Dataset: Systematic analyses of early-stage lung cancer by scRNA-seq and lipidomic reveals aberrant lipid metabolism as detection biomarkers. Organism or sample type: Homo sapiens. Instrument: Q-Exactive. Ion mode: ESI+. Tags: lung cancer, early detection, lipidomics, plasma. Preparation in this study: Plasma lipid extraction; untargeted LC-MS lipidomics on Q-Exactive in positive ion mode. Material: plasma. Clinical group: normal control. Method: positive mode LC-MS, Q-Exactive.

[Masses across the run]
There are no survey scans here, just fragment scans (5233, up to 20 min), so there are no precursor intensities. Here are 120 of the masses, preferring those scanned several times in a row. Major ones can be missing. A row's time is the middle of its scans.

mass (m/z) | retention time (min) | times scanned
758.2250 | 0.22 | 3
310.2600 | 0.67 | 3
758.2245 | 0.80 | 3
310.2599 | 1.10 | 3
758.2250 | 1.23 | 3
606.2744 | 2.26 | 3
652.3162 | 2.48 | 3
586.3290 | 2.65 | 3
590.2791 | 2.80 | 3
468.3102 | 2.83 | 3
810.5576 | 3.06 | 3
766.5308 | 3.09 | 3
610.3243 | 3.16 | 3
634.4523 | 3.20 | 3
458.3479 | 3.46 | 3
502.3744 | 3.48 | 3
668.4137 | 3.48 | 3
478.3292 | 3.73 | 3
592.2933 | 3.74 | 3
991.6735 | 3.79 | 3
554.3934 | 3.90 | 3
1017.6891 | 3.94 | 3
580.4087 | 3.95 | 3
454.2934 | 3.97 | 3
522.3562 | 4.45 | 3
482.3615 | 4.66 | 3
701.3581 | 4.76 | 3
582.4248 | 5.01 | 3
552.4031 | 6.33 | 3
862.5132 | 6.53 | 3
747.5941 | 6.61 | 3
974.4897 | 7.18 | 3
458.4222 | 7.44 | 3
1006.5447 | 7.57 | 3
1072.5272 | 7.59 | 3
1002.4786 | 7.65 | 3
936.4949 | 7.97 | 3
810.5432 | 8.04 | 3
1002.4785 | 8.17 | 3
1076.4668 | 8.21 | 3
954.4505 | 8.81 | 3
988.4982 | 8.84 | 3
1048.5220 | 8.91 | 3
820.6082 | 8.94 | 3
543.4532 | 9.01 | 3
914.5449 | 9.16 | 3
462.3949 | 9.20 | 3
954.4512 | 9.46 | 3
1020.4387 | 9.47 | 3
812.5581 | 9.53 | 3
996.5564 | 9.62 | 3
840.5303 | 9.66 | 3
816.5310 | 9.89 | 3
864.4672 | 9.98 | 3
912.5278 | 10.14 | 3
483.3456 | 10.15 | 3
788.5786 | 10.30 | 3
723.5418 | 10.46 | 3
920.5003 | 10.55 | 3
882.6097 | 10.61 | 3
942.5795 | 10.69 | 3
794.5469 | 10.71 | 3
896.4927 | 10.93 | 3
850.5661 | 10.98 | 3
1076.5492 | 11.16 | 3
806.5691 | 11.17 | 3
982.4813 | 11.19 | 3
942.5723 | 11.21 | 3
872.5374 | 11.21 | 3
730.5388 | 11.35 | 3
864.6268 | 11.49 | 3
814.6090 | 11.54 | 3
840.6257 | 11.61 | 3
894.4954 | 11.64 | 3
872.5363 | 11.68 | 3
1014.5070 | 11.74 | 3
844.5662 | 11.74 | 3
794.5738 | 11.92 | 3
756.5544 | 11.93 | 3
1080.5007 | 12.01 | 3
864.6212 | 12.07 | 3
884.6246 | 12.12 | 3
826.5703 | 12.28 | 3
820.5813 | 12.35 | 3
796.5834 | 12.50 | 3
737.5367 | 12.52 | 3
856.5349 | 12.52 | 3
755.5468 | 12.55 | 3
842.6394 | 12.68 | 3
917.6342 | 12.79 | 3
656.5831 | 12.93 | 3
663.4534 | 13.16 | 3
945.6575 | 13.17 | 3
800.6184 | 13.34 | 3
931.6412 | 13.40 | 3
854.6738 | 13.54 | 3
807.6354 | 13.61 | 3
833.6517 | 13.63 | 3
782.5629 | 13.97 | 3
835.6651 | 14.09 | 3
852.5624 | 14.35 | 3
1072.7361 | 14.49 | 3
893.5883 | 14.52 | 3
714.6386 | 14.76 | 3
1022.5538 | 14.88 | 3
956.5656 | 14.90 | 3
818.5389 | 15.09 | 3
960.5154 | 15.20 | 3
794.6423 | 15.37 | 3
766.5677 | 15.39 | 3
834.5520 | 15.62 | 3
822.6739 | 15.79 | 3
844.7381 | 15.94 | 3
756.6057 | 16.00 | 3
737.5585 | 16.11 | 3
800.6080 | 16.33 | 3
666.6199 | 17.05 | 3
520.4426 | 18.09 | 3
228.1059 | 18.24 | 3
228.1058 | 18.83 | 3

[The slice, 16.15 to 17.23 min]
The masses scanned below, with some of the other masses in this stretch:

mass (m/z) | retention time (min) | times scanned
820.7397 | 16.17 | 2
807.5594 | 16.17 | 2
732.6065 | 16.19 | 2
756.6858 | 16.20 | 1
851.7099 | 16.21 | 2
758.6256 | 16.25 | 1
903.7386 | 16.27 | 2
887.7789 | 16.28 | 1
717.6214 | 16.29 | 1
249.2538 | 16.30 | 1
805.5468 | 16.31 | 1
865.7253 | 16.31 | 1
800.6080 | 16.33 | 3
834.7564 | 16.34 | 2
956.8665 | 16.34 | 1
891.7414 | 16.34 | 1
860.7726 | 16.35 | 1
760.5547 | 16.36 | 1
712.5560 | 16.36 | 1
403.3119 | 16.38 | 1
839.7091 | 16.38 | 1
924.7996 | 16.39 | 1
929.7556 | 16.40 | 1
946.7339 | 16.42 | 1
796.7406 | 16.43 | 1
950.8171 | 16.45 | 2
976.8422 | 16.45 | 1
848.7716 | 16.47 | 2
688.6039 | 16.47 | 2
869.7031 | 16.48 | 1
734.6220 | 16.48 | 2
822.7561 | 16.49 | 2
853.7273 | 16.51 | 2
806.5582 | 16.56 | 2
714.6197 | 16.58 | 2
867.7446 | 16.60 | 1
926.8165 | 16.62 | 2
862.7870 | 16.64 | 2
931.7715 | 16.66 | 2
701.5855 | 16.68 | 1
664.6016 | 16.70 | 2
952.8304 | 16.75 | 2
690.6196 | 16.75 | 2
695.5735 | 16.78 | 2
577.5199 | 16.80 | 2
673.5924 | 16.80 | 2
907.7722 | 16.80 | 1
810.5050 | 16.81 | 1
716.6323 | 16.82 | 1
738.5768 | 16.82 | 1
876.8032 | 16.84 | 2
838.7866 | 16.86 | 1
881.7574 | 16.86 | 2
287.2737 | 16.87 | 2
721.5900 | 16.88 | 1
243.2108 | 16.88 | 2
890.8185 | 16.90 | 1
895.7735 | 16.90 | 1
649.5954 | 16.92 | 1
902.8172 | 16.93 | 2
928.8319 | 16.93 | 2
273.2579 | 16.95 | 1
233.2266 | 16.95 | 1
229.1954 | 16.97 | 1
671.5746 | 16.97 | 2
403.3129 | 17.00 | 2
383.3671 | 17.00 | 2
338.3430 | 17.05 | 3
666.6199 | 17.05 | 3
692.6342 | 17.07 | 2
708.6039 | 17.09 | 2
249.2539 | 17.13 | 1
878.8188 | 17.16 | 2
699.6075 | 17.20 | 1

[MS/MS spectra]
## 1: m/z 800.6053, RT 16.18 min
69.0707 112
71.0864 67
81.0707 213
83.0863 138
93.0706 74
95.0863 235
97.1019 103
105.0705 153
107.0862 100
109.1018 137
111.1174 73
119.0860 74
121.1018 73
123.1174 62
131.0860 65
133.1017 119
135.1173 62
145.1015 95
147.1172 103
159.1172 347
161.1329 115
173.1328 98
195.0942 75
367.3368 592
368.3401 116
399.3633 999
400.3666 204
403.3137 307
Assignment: By mass alone: 123.1174 C9H15+, 121.1018 C9H13+, 119.0860 C9H11+, 111.1174 C8H15+, 109.1018 C8H13+, 107.0862 C8H11+, 105.0705 C8H9+, 97.1019 C7H13+, 95.0863 C7H11+, 93.0706 C7H9+, 83.0863 C6H11+, 81.0707 C6H9+, 71.0864 C5H11+, 69.0707 C5H9+.

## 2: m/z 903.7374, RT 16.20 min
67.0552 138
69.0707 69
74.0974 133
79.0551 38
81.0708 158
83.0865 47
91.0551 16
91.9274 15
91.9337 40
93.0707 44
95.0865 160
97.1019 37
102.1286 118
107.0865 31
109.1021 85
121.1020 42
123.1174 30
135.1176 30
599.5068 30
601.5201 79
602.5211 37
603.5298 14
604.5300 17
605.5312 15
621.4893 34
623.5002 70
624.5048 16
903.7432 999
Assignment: Ion formula probably C57H100NaO6+.
Assigned peaks: 67.0552 = C5H7+; 69.0707 = C5H9+; 79.0551 = C6H7+; 81.0708 = C6H9+; 83.0865 = C6H11+; 91.0551 = C7H7+; 93.0707 = C7H9+; 95.0865 = C7H11+; 97.1019 = C7H13+; 107.0865 = C8H11+; 109.1021 = C8H13+; 121.1020 = C9H13+; 123.1174 = C9H15+; 135.1176 = C10H15+; 623.5002 = C39H68NaO4+; 903.7432 = C57H100NaO6+ precursor

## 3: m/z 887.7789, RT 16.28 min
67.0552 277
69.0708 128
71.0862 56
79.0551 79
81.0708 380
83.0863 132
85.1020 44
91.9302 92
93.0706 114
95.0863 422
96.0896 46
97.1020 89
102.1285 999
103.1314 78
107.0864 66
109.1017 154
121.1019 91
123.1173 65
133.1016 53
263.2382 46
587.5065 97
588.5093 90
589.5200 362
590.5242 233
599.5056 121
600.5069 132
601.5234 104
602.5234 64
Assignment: Ion formula probably C55H103N2O6+. This ion alone may not settle the call.
Assigned peaks: 67.0552 = C5H7+; 69.0708 = C5H9+; 71.0862 = C5H11+; 79.0551 = C6H7+; 81.0708 = C6H9+; 83.0863 = C6H11+; 85.1020 = C6H13+; 93.0706 = C7H9+; 95.0863 = C7H11+; 97.1020 = C7H13+; 102.1285 = C6H16N+; 107.0864 = C8H11+; 109.1017 = C8H13+; 121.1019 = C9H13+; 123.1173 = C9H15+; 133.1016 = C10H13+; 263.2382 = C18H31O+; 600.5069 = C38H66NO4+; 602.5234 = C38H68NO4+

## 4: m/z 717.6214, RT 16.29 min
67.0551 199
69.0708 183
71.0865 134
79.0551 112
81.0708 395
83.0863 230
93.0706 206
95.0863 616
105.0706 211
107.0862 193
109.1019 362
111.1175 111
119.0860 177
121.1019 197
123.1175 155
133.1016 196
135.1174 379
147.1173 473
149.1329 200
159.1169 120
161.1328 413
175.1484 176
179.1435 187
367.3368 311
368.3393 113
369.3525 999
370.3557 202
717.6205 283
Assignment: Candidate ion formulas, none certain: C49H81O3+, score 0.27. By mass alone: 123.1175 C9H15+, 121.1019 C9H13+, 111.1175 C8H15+, 109.1019 C8H13+, 107.0862 C8H11+, 105.0706 C8H9+, 95.0863 C7H11+, 93.0706 C7H9+, 83.0863 C6H11+, 81.0708 C6H9+, 79.0551 C6H7+, 71.0865 C5H11+, 69.0708 C5H9+, 67.0551 C5H7+.

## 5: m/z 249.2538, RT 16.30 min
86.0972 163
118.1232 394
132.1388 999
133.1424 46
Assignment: By mass alone: 132.1388 C7H18NO+, 118.1232 C6H16NO+.

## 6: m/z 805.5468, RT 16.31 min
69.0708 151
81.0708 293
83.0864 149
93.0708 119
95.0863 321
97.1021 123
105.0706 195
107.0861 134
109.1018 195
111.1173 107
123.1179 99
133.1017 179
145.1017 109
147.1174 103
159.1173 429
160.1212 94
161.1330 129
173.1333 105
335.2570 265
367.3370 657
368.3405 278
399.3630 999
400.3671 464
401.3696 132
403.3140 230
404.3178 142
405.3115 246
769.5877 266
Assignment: By mass alone: 123.1179 C9H15+, 111.1173 C8H15+, 109.1018 C8H13+, 107.0861 C8H11+, 105.0706 C8H9+, 97.1021 C7H13+, 95.0863 C7H11+, 93.0708 C7H9+, 83.0864 C6H11+, 81.0708 C6H9+, 69.0708 C5H9+.

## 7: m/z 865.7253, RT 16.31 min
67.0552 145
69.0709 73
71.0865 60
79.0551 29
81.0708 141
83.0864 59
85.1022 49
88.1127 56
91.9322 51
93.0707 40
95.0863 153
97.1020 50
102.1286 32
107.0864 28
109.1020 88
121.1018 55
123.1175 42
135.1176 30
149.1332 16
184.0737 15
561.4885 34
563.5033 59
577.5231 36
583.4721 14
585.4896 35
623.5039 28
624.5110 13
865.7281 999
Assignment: Likely formula C54H98O6 ([M+Na]+, ion C54H98NaO6+).
Assigned peaks: 67.0552 = C5H7+; 69.0709 = C5H9+; 71.0865 = C5H11+; 79.0551 = C6H7+; 81.0708 = C6H9+; 83.0864 = C6H11+; 85.1022 = C6H13+; 93.0707 = C7H9+; 95.0863 = C7H11+; 97.1020 = C7H13+; 107.0864 = C8H11+; 109.1020 = C8H13+; 121.1018 = C9H13+; 123.1175 = C9H15+; 135.1176 = C10H15+; 149.1332 = C11H17+; 623.5039 = C39H68NaO4+; 865.7281 = C54H98NaO6+ precursor

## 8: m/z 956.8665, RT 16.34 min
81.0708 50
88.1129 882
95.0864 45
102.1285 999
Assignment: Ion formula probably C61H114NO6+. This scan alone may not settle the call.
Assigned peaks: 81.0708 = C6H9+; 95.0864 = C7H11+

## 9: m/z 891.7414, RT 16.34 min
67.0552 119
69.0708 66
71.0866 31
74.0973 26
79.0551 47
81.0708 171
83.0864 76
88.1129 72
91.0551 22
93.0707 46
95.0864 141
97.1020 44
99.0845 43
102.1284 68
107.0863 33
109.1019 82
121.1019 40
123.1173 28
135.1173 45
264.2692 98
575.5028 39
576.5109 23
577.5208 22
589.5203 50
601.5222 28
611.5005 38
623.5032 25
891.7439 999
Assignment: Ion formula probably C56H100NaO6+.
Assigned peaks: 67.0552 = C5H7+; 69.0708 = C5H9+; 71.0866 = C5H11+; 79.0551 = C6H7+; 81.0708 = C6H9+; 83.0864 = C6H11+; 91.0551 = C7H7+; 93.0707 = C7H9+; 95.0864 = C7H11+; 97.1020 = C7H13+; 107.0863 = C8H11+; 109.1019 = C8H13+; 121.1019 = C9H13+; 123.1173 = C9H15+; 135.1173 = C10H15+; 611.5005 = C38H68NaO4+; 891.7439 = C56H100NaO6+ precursor

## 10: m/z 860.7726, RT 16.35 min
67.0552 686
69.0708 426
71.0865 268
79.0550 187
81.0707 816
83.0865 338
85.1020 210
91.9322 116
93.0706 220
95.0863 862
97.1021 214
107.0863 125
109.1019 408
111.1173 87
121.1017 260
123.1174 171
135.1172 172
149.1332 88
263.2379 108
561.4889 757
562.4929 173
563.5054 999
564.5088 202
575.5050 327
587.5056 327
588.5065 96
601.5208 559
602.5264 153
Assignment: Comes out with scan 7, and together they fit one molecule, C54H98O6, as [M+Na]+ there and [M+NH4]+ here. triacylglycerol; TG 51:3; C54H98O6; [M+NH4]+.
Assigned peaks: 67.0552 = C5H7+; 69.0708 = C5H9+; 71.0865 = C5H11+; 79.0550 = C6H7+; 81.0707 = C6H9+; 83.0865 = C6H11+; 85.1020 = C6H13+; 93.0706 = C7H9+; 95.0863 = C7H11+; 97.1021 = C7H13+; 107.0863 = C8H11+; 109.1019 = C8H13+; 111.1173 = C8H15+; 121.1017 = C9H13+; 123.1174 = C9H15+; 135.1172 = C10H15+; 149.1332 = C11H17+; 263.2379 = C18H31O+; 561.4889 = C36H65O4+; 563.5054 = C36H67O4+; 575.5050 = C37H67O4+; 587.5056 = C38H67O4+; 601.5208 = C39H69O4+

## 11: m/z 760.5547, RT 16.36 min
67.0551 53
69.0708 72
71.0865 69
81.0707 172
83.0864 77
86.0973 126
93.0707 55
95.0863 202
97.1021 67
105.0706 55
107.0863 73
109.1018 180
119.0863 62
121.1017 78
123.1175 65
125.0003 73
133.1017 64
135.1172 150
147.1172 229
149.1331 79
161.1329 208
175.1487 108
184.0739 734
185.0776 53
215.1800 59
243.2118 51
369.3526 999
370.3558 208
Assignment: By mass alone: 123.1175 C9H15+, 119.0863 C9H11+, 109.1018 C8H13+, 107.0863 C8H11+, 105.0706 C8H9+, 97.1021 C7H13+, 95.0863 C7H11+, 93.0707 C7H9+, 86.0973 C5H12N+, 83.0864 C6H11+, 81.0707 C6H9+, 71.0865 C5H11+, 69.0708 C5H9+, 67.0551 C5H7+.

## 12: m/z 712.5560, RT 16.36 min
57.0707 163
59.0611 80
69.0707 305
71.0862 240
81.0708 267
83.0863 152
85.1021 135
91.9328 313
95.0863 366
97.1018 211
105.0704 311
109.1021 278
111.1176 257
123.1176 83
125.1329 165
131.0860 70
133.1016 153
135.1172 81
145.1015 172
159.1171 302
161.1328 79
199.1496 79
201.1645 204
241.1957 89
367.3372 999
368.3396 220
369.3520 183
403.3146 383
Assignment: By mass alone: 125.1329 C9H17+, 123.1176 C9H15+, 111.1176 C8H15+, 109.1021 C8H13+, 105.0704 C8H9+, 97.1018 C7H13+, 95.0863 C7H11+, 85.1021 C6H13+, 83.0863 C6H11+, 81.0708 C6H9+, 71.0862 C5H11+, 69.0707 C5H9+, 59.0611 C2H7N2+, 57.0707 C4H9+.

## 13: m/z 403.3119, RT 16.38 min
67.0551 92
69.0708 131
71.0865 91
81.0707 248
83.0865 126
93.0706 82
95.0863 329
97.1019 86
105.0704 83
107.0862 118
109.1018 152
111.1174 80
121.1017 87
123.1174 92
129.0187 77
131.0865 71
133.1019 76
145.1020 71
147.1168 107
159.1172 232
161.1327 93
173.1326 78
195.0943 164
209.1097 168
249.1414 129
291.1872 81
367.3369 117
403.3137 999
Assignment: Candidate ion formulas, none certain: C28H39N2+, score 0.35. Losses from the precursor: HCl to 367.3369. By mass alone: 145.1020 C11H13+, 133.1019 C10H13+, 131.0865 C10H11+, 123.1174 C9H15+, 111.1174 C8H15+, 109.1018 C8H13+, 107.0862 C8H11+, 105.0704 C8H9+, 97.1019 C7H13+, 95.0863 C7H11+, 93.0706 C7H9+, 83.0865 C6H11+, 81.0707 C6H9+, 71.0865 C5H11+, 69.0708 C5H9+, 67.0551 C5H7+.

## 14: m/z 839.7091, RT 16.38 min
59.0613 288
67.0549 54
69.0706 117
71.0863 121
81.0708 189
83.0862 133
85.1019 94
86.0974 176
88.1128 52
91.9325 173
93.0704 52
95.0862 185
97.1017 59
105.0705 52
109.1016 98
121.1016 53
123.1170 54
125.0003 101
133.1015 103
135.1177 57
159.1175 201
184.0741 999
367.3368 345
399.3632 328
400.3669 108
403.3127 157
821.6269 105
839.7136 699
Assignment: Likely formula C49H95N2O6P ([M+H]+, ion C49H96N2O6P+). This scan alone may not settle the call.
Assigned peaks: 59.0613 = C2H7N2+; 67.0549 = C5H7+; 69.0706 = C5H9+; 71.0863 = C5H11+; 81.0708 = C6H9+; 83.0862 = C6H11+; 85.1019 = C6H13+; 86.0974 = C5H12N+; 88.1128 = C5H14N+; 93.0704 = C7H9+; 95.0862 = C7H11+; 97.1017 = C7H13+; 105.0705 = C8H9+; 109.1016 = C8H13+; 121.1016 = C9H13+; 123.1170 = C9H15+; 133.1015 = C10H13+; 135.1177 = C10H15+; 159.1175 = C12H15+; 839.7136 = C49H96N2O6P+ precursor

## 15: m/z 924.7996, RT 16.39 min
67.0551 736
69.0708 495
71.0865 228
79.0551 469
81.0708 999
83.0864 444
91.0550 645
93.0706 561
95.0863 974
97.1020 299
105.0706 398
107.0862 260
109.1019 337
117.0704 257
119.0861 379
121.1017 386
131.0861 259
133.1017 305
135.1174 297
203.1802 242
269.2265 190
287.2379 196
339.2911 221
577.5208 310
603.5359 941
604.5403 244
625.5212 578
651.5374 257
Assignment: triacylglycerol; TG 56:6; C59H102O6; [M+NH4]+.
Assigned peaks: 67.0551 = C5H7+; 69.0708 = C5H9+; 71.0865 = C5H11+; 79.0551 = C6H7+; 81.0708 = C6H9+; 83.0864 = C6H11+; 91.0550 = C7H7+; 93.0706 = C7H9+; 95.0863 = C7H11+; 97.1020 = C7H13+; 105.0706 = C8H9+; 107.0862 = C8H11+; 109.1019 = C8H13+; 117.0704 = C9H9+; 119.0861 = C9H11+; 121.1017 = C9H13+; 131.0861 = C10H11+; 133.1017 = C10H13+; 135.1174 = C10H15+; 203.1802 = C15H23+; 269.2265 = C20H29+; 287.2379 = C20H31O+; 339.2911 = C21H39O3+; 577.5208 = C37H69O4+; 603.5359 = C39H71O4+; 625.5212 = C41H69O4+; 651.5374 = C43H71O4+

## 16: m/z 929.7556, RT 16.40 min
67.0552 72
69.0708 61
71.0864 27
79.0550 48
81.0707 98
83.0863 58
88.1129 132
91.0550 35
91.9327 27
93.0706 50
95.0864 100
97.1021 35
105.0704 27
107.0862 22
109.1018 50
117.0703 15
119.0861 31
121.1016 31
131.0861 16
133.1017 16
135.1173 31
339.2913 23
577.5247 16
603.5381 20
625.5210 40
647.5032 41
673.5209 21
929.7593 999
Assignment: Elutes with scan 15, and together they fit one molecule, C59H102O6, as [M+NH4]+ there and [M+Na]+ here. That would make the ion C59H102NaO6+.
Assigned peaks: 67.0552 = C5H7+; 69.0708 = C5H9+; 71.0864 = C5H11+; 79.0550 = C6H7+; 81.0707 = C6H9+; 83.0863 = C6H11+; 91.0550 = C7H7+; 93.0706 = C7H9+; 95.0864 = C7H11+; 97.1021 = C7H13+; 105.0704 = C8H9+; 107.0862 = C8H11+; 109.1018 = C8H13+; 117.0703 = C9H9+; 119.0861 = C9H11+; 121.1016 = C9H13+; 131.0861 = C10H11+; 133.1017 = C10H13+; 135.1173 = C10H15+; 673.5209 = C43H70NaO4+; 929.7593 = C59H102NaO6+ precursor

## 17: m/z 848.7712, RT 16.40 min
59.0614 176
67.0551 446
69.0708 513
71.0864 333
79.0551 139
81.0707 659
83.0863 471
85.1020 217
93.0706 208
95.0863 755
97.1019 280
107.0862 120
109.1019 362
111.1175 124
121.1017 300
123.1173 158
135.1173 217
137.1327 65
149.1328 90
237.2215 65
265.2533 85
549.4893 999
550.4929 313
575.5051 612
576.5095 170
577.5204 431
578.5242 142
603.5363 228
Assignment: [M+NH4]+ of TG 50:2, C53H98O6 (rule-based lipid annotation).
Assigned peaks: 67.0551 = C5H7+; 69.0708 = C5H9+; 71.0864 = C5H11+; 79.0551 = C6H7+; 81.0707 = C6H9+; 83.0863 = C6H11+; 85.1020 = C6H13+; 93.0706 = C7H9+; 95.0863 = C7H11+; 97.1019 = C7H13+; 107.0862 = C8H11+; 109.1019 = C8H13+; 111.1175 = C8H15+; 121.1017 = C9H13+; 123.1173 = C9H15+; 135.1173 = C10H15+; 137.1327 = C10H17+; 149.1328 = C11H17+; 237.2215 = C16H29O+; 265.2533 = C18H33O+; 549.4893 = C35H65O4+; 575.5051 = C37H67O4+; 577.5204 = C37H69O4+; 603.5363 = C39H71O4+

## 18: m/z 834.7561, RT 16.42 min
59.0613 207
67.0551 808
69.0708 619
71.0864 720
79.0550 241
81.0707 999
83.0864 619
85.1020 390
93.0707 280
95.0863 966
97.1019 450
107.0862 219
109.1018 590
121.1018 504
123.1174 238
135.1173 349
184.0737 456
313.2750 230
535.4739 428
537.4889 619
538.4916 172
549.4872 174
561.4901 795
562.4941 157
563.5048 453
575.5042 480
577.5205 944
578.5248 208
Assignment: triacylglycerol; TG 49:2; C52H96O6; [M+NH4]+.
Assigned peaks: 67.0551 = C5H7+; 69.0708 = C5H9+; 71.0864 = C5H11+; 79.0550 = C6H7+; 81.0707 = C6H9+; 83.0864 = C6H11+; 85.1020 = C6H13+; 93.0707 = C7H9+; 95.0863 = C7H11+; 97.1019 = C7H13+; 107.0862 = C8H11+; 109.1018 = C8H13+; 121.1018 = C9H13+; 123.1174 = C9H15+; 135.1173 = C10H15+; 313.2750 = C19H37O3+; 535.4739 = C34H63O4+; 537.4889 = C34H65O4+; 549.4872 = C35H65O4+; 561.4901 = C36H65O4+; 563.5048 = C36H67O4+; 575.5042 = C37H67O4+; 577.5205 = C37H69O4+

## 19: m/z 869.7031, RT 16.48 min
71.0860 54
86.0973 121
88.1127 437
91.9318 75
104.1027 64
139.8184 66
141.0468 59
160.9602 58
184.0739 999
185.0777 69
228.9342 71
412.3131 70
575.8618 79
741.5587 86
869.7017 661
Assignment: Elutes with scan 17, and the two masses fit one molecule, C53H98O6, as [M+NH4]+ there and [M+K]+ here. Going by this scan only: By mass alone: 88.1127 C5H14N+, 86.0973 C5H12N+, 71.0860 C5H11+.

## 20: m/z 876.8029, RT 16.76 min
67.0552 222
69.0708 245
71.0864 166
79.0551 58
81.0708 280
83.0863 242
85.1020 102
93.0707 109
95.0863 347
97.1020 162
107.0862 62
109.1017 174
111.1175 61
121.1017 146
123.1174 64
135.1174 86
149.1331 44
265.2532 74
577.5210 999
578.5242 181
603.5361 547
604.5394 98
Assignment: [M+NH4]+ of TG 52:2, C55H102O6 (rule-based lipid annotation). Sum composition; the individual chains are not resolved.
Assigned peaks: 67.0552 = C5H7+; 69.0708 = C5H9+; 71.0864 = C5H11+; 79.0551 = C6H7+; 81.0708 = C6H9+; 83.0863 = C6H11+; 85.1020 = C6H13+; 93.0707 = C7H9+; 95.0863 = C7H11+; 97.1020 = C7H13+; 107.0862 = C8H11+; 109.1017 = C8H13+; 111.1175 = C8H15+; 121.1017 = C9H13+; 123.1174 = C9H15+; 135.1174 = C10H15+; 149.1331 = C11H17+; 265.2532 = C18H33O+; 577.5210 = C37H69O4+; 603.5361 = C39H71O4+

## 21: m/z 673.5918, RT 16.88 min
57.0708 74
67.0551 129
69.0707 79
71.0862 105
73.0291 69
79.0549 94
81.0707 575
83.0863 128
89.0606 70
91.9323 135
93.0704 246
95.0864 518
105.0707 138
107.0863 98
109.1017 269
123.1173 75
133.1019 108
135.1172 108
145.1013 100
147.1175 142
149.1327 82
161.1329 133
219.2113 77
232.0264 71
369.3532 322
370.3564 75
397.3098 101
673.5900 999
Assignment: Likely the lipid CE 20:4 (C47H76O2, [M+H]+).
Assigned peaks: 57.0708 = C4H9+; 67.0551 = C5H7+; 69.0707 = C5H9+; 71.0862 = C5H11+; 73.0291 = C3H5O2+; 79.0549 = C6H7+; 81.0707 = C6H9+; 83.0863 = C6H11+; 93.0704 = C7H9+; 95.0864 = C7H11+; 105.0707 = C8H9+; 107.0863 = C8H11+; 109.1017 = C8H13+; 123.1173 = C9H15+; 133.1019 = C10H13+; 135.1172 = C10H15+; 145.1013 = C11H13+; 147.1175 = C11H15+; 149.1327 = C11H17+; 161.1329 = C12H17+; 219.2113 = C16H27+; 369.3532 = C27H45+; 397.3098 = C27H41O2+; 673.5900 = C47H77O2+ precursor

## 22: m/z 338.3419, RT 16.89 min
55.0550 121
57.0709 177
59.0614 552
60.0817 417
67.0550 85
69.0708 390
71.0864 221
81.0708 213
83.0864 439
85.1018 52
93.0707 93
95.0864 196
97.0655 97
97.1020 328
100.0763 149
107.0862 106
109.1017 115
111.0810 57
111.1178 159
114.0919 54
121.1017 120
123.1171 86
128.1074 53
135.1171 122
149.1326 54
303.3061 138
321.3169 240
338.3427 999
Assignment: Likely formula C22H43NO ([M+H]+, ion C22H44NO+).
Assigned peaks: 55.0550 = C4H7+; 57.0709 = C4H9+; 60.0817 = C3H10N+; 67.0550 = C5H7+; 69.0708 = C5H9+; 71.0864 = C5H11+; 81.0708 = C6H9+; 83.0864 = C6H11+; 85.1018 = C6H13+; 93.0707 = C7H9+; 95.0864 = C7H11+; 97.0655 = C6H9O+; 97.1020 = C7H13+; 100.0763 = C5H10NO+; 107.0862 = C8H11+; 109.1017 = C8H13+; 111.0810 = C7H11O+; 111.1178 = C8H15+; 114.0919 = C6H12NO+; 121.1017 = C9H13+; 123.1171 = C9H15+; 128.1074 = C7H14NO+; 135.1171 = C10H15+; 149.1326 = C11H17+; 303.3061 = C22H39+; 321.3169 = C22H41O+; 338.3427 = C22H44NO+ precursor

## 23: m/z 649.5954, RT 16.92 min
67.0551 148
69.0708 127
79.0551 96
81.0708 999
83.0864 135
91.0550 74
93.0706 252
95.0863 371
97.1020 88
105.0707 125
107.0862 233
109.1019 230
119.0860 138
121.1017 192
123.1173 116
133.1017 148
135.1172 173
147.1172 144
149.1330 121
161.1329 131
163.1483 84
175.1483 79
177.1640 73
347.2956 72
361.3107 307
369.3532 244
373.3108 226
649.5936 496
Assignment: Tentatively the lipid CE 18:2 (C45H76O2, [M+H]+).
Assigned peaks: 67.0551 = C5H7+; 69.0708 = C5H9+; 79.0551 = C6H7+; 81.0708 = C6H9+; 83.0864 = C6H11+; 91.0550 = C7H7+; 93.0706 = C7H9+; 95.0863 = C7H11+; 97.1020 = C7H13+; 105.0707 = C8H9+; 107.0862 = C8H11+; 109.1019 = C8H13+; 119.0860 = C9H11+; 121.1017 = C9H13+; 123.1173 = C9H15+; 133.1017 = C10H13+; 135.1172 = C10H15+; 147.1172 = C11H15+; 149.1330 = C11H17+; 161.1329 = C12H17+; 163.1483 = C12H19+; 175.1483 = C13H19+; 177.1640 = C13H21+; 347.2956 = C23H39O2+; 361.3107 = C24H41O2+; 369.3532 = C27H45+; 373.3108 = C25H41O2+; 649.5936 = C45H77O2+ precursor

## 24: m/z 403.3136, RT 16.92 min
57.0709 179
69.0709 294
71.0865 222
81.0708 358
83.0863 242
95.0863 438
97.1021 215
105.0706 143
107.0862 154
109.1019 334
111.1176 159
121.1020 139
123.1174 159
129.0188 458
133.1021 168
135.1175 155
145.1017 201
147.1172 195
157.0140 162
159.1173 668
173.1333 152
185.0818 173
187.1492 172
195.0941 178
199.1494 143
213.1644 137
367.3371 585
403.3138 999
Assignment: Losses from the precursor: HCl to 367.3371. By mass alone: 135.1175 C10H15+, 133.1021 C10H13+, 123.1174 C9H15+, 121.1020 C9H13+, 111.1176 C8H15+, 109.1019 C8H13+, 107.0862 C8H11+, 105.0706 C8H9+, 97.1021 C7H13+, 95.0863 C7H11+, 83.0863 C6H11+, 81.0708 C6H9+, 71.0865 C5H11+, 69.0709 C5H9+, 57.0709 C4H9+.

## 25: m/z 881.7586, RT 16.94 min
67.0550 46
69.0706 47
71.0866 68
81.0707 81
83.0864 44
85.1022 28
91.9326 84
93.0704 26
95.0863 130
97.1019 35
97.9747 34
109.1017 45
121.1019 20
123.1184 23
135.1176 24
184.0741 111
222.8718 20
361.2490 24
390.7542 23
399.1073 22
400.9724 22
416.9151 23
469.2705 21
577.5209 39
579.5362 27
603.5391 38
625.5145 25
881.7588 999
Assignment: Elutes with scan 20, and together they fit one molecule, C55H102O6, as [M+NH4]+ there and [M+Na]+ here. From this scan alone: By mass alone: 135.1176 C10H15+, 123.1184 C9H15+, 121.1019 C9H13+, 109.1017 C8H13+, 97.1019 C7H13+, 95.0863 C7H11+, 93.0704 C7H9+, 85.1022 C6H13+, 83.0864 C6H11+, 81.0707 C6H9+, 71.0866 C5H11+, 69.0706 C5H9+, 67.0550 C5H7+.

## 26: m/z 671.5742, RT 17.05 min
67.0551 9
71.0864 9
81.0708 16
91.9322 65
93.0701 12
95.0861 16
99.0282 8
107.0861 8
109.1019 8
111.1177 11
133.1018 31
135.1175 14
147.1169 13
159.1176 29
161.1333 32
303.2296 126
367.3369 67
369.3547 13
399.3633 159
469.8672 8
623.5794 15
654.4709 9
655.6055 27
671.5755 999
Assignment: Elutes with scan 23, and the two masses fit one molecule, C45H76O2, as [M+H]+ there and [M+Na]+ here. The ion is then C45H76NaO2+.
Assigned peaks: 67.0551 = C5H7+; 71.0864 = C5H11+; 81.0708 = C6H9+; 93.0701 = C7H9+; 95.0861 = C7H11+; 107.0861 = C8H11+; 109.1019 = C8H13+; 111.1177 = C8H15+; 133.1018 = C10H13+; 135.1175 = C10H15+; 147.1169 = C11H15+; 159.1176 = C12H15+; 161.1333 = C12H17+; 303.2296 = C18H32NaO2+; 671.5755 = C45H76NaO2+ precursor

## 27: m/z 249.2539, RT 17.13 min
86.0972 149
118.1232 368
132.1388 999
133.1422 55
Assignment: By mass alone: 132.1388 C7H18NO+, 118.1232 C6H16NO+.

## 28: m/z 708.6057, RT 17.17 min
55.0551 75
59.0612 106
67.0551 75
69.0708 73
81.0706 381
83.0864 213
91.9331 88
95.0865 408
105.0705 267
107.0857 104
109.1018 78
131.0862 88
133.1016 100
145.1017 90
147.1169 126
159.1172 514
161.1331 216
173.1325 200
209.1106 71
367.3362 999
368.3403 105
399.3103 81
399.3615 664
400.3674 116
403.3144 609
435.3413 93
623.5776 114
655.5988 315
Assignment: Likely formula C44H79ClO3 ([M+NH4]+, ion C44H83ClNO3+).
Assigned peaks: 55.0551 = C4H7+; 67.0551 = C5H7+; 69.0708 = C5H9+; 81.0706 = C6H9+; 83.0864 = C6H11+; 95.0865 = C7H11+; 105.0705 = C8H9+; 107.0857 = C8H11+; 109.1018 = C8H13+; 131.0862 = C10H11+; 133.1016 = C10H13+; 145.1017 = C11H13+; 147.1169 = C11H15+; 159.1172 = C12H15+; 161.1331 = C12H17+; 173.1325 = C13H17+; 209.1106 = C13H18Cl+; 367.3362 = C27H43+; 435.3413 = C28H48ClO+
Chance of each structure for C44H79ClO3 [M+NH4]+: CCCCCCCCCCCCCCCC(=O)OC1CCC2(C)C3CCC4(C)C(C(C)CCCC(C)C)CCC4C3CC(OC)C2(Cl)C1 (in silico) 0.07; CCCCCCCCCCCCCCCC(=O)OC1CC2C3CCC(C(C)CCCC(C)C)C3(C)CCC2C2(C)CCC(OC)CC12Cl (in silico) 0.03; other 0.90

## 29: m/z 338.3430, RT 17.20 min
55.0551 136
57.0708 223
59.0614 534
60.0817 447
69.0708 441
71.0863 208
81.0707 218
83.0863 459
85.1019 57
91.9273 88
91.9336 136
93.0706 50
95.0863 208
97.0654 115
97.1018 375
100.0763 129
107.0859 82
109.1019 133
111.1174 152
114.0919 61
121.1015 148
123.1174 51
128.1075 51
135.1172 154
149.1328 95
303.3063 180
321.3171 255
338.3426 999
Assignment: Likely formula C22H43NO ([M+H]+, ion C22H44NO+).
Assigned peaks: 55.0551 = C4H7+; 57.0708 = C4H9+; 60.0817 = C3H10N+; 69.0708 = C5H9+; 71.0863 = C5H11+; 81.0707 = C6H9+; 83.0863 = C6H11+; 85.1019 = C6H13+; 93.0706 = C7H9+; 95.0863 = C7H11+; 97.0654 = C6H9O+; 97.1018 = C7H13+; 100.0763 = C5H10NO+; 107.0859 = C8H11+; 109.1019 = C8H13+; 111.1174 = C8H15+; 114.0919 = C6H12NO+; 121.1015 = C9H13+; 123.1174 = C9H15+; 128.1075 = C7H14NO+; 135.1172 = C10H15+; 149.1328 = C11H17+; 303.3063 = C22H39+; 321.3171 = C22H41O+; 338.3426 = C22H44NO+ precursor

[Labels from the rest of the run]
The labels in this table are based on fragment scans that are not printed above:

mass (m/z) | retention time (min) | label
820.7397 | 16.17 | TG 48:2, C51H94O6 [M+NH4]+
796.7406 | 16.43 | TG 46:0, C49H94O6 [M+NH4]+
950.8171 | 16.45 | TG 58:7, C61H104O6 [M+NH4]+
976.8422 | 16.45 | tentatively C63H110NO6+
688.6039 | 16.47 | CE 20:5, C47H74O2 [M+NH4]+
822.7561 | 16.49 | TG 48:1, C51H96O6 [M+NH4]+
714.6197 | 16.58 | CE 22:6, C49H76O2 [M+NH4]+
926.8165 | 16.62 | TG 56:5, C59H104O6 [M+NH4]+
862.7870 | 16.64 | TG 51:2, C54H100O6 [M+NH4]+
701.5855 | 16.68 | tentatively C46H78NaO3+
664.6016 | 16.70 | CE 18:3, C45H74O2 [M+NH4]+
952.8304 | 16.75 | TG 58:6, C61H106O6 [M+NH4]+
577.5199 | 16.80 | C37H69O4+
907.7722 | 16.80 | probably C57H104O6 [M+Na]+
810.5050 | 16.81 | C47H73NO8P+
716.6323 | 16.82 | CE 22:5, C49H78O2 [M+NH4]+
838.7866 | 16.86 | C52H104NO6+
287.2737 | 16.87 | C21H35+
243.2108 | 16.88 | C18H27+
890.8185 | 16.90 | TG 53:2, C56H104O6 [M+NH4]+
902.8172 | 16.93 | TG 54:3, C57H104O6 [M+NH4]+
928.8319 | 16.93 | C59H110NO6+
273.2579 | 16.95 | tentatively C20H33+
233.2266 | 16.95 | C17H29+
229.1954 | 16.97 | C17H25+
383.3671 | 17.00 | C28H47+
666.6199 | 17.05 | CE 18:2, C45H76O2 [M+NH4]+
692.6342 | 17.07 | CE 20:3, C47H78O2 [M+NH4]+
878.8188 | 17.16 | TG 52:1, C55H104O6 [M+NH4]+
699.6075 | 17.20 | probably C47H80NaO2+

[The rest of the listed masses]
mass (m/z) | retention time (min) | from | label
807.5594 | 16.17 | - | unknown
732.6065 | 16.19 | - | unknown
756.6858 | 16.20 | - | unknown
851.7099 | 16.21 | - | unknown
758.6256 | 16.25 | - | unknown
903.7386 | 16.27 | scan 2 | tentatively C57H100NaO6+
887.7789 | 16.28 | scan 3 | tentatively C55H103N2O6+
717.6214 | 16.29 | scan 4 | unknown
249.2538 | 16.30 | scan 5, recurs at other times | unknown (perhaps background, or a peak's tail)
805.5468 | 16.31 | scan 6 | unknown
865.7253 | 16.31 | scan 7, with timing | probably [M+Na]+ of the molecule that gives 860.7726 (TG 51:3)
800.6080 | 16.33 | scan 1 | unknown
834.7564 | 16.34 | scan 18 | TG 49:2, C52H96O6 [M+NH4]+
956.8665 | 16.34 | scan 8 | tentatively C61H114NO6+
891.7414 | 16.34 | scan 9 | tentatively C56H100NaO6+
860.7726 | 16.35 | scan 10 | TG 51:3, C54H98O6 [M+NH4]+
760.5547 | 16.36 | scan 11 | unknown
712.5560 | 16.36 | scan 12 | unknown
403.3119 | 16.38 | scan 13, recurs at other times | unknown (perhaps background, or a peak's tail)
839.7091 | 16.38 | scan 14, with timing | probably C49H95N2O6P [M+H]+, though it may just be [M+Na]+ of the molecule that gives 834.7564 (TG 49:2)
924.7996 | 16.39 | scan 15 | TG 56:6, C59H102O6 [M+NH4]+
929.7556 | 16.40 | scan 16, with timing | probably [M+Na]+ of the molecule that gives 924.7996 (TG 56:6)
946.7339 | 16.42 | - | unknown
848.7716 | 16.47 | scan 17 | TG 50:2, C53H98O6 [M+NH4]+
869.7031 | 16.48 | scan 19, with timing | probably [M+K]+ of the molecule that gives 848.7716 (TG 50:2)
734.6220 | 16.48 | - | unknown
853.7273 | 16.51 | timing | probably [M+Na]+ of the molecule that gives 848.7716 (TG 50:2)
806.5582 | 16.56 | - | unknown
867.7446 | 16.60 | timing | probably [M+Na]+ of the molecule that gives 862.7870 (TG 51:2)
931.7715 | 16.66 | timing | probably [M+Na]+ of the molecule that gives 926.8165 (TG 56:5)
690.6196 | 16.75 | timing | probably [M+NH4]+ of the molecule that gives 673.5924 (likely CE 20:4)
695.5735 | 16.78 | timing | probably [M+Na]+ of the molecule that gives 673.5924 (likely CE 20:4)
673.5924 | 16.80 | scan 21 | likely CE 20:4, C47H76O2 [M+H]+
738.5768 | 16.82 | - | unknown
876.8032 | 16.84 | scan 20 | TG 52:2, C55H102O6 [M+NH4]+
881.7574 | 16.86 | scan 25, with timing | probably [M+Na]+ of the molecule that gives 876.8032 (TG 52:2)
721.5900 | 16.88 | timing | probably [M+Na]+ of the molecule that gives 716.6323 (CE 22:5)
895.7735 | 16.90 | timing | probably [M+Na]+ of the molecule that gives 890.8185 (TG 53:2)
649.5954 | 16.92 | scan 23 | tentatively CE 18:2, C45H76O2 [M+H]+
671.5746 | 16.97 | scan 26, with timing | probably [M+Na]+ of the molecule that gives 666.6199 (CE 18:2)
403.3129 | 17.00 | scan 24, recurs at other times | unknown (perhaps background, or a peak's tail)
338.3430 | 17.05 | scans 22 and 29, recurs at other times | probably C22H43NO [M+H]+ (perhaps background, or a peak's tail)
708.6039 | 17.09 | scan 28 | probably C44H79ClO3 [M+NH4]+
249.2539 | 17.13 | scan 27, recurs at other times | unknown (perhaps background, or a peak's tail)

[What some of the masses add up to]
- At 16.35 min, 2 masses probably come from one molecule, TG 51:3 (C54H98O6): 860.7726 [M+NH4]+ and 865.7253 [M+Na]+.
- At 16.39 min, 2 masses probably come from one molecule, TG 56:6 (C59H102O6): 924.7996 [M+NH4]+ and 929.7556 [M+Na]+.
- At 16.47 min, 3 masses probably come from one molecule, TG 50:2 (C53H98O6): 848.7716 [M+NH4]+, 853.7273 [M+Na]+ and 869.7031 [M+K]+.
- At 16.62 min, 2 masses probably come from one molecule, TG 56:5 (C59H104O6): 926.8165 [M+NH4]+ and 931.7715 [M+Na]+.
- At 16.64 min, 2 masses probably come from one molecule, TG 51:2 (C54H100O6): 862.7870 [M+NH4]+ and 867.7446 [M+Na]+.
- At 16.80 min, 3 masses probably come from one molecule, likely CE 20:4 (C47H76O2): 673.5924 [M+H]+, 695.5735 [M+Na]+ and 690.6196 [M+NH4]+.
- At 16.82 min, 2 masses probably come from one molecule, CE 22:5 (C49H78O2): 716.6323 [M+NH4]+ and 721.5900 [M+Na]+.
- At 16.84 min, 2 masses probably come from one molecule, TG 52:2 (C55H102O6): 876.8032 [M+NH4]+ and 881.7574 [M+Na]+.
- At 16.90 min, 2 masses probably come from one molecule, TG 53:2 (C56H104O6): 890.8185 [M+NH4]+ and 895.7735 [M+Na]+.
- At 17.05 min, 2 masses probably come from one molecule, CE 18:2 (C45H76O2): 666.6199 [M+NH4]+ and 671.5746 [M+Na]+.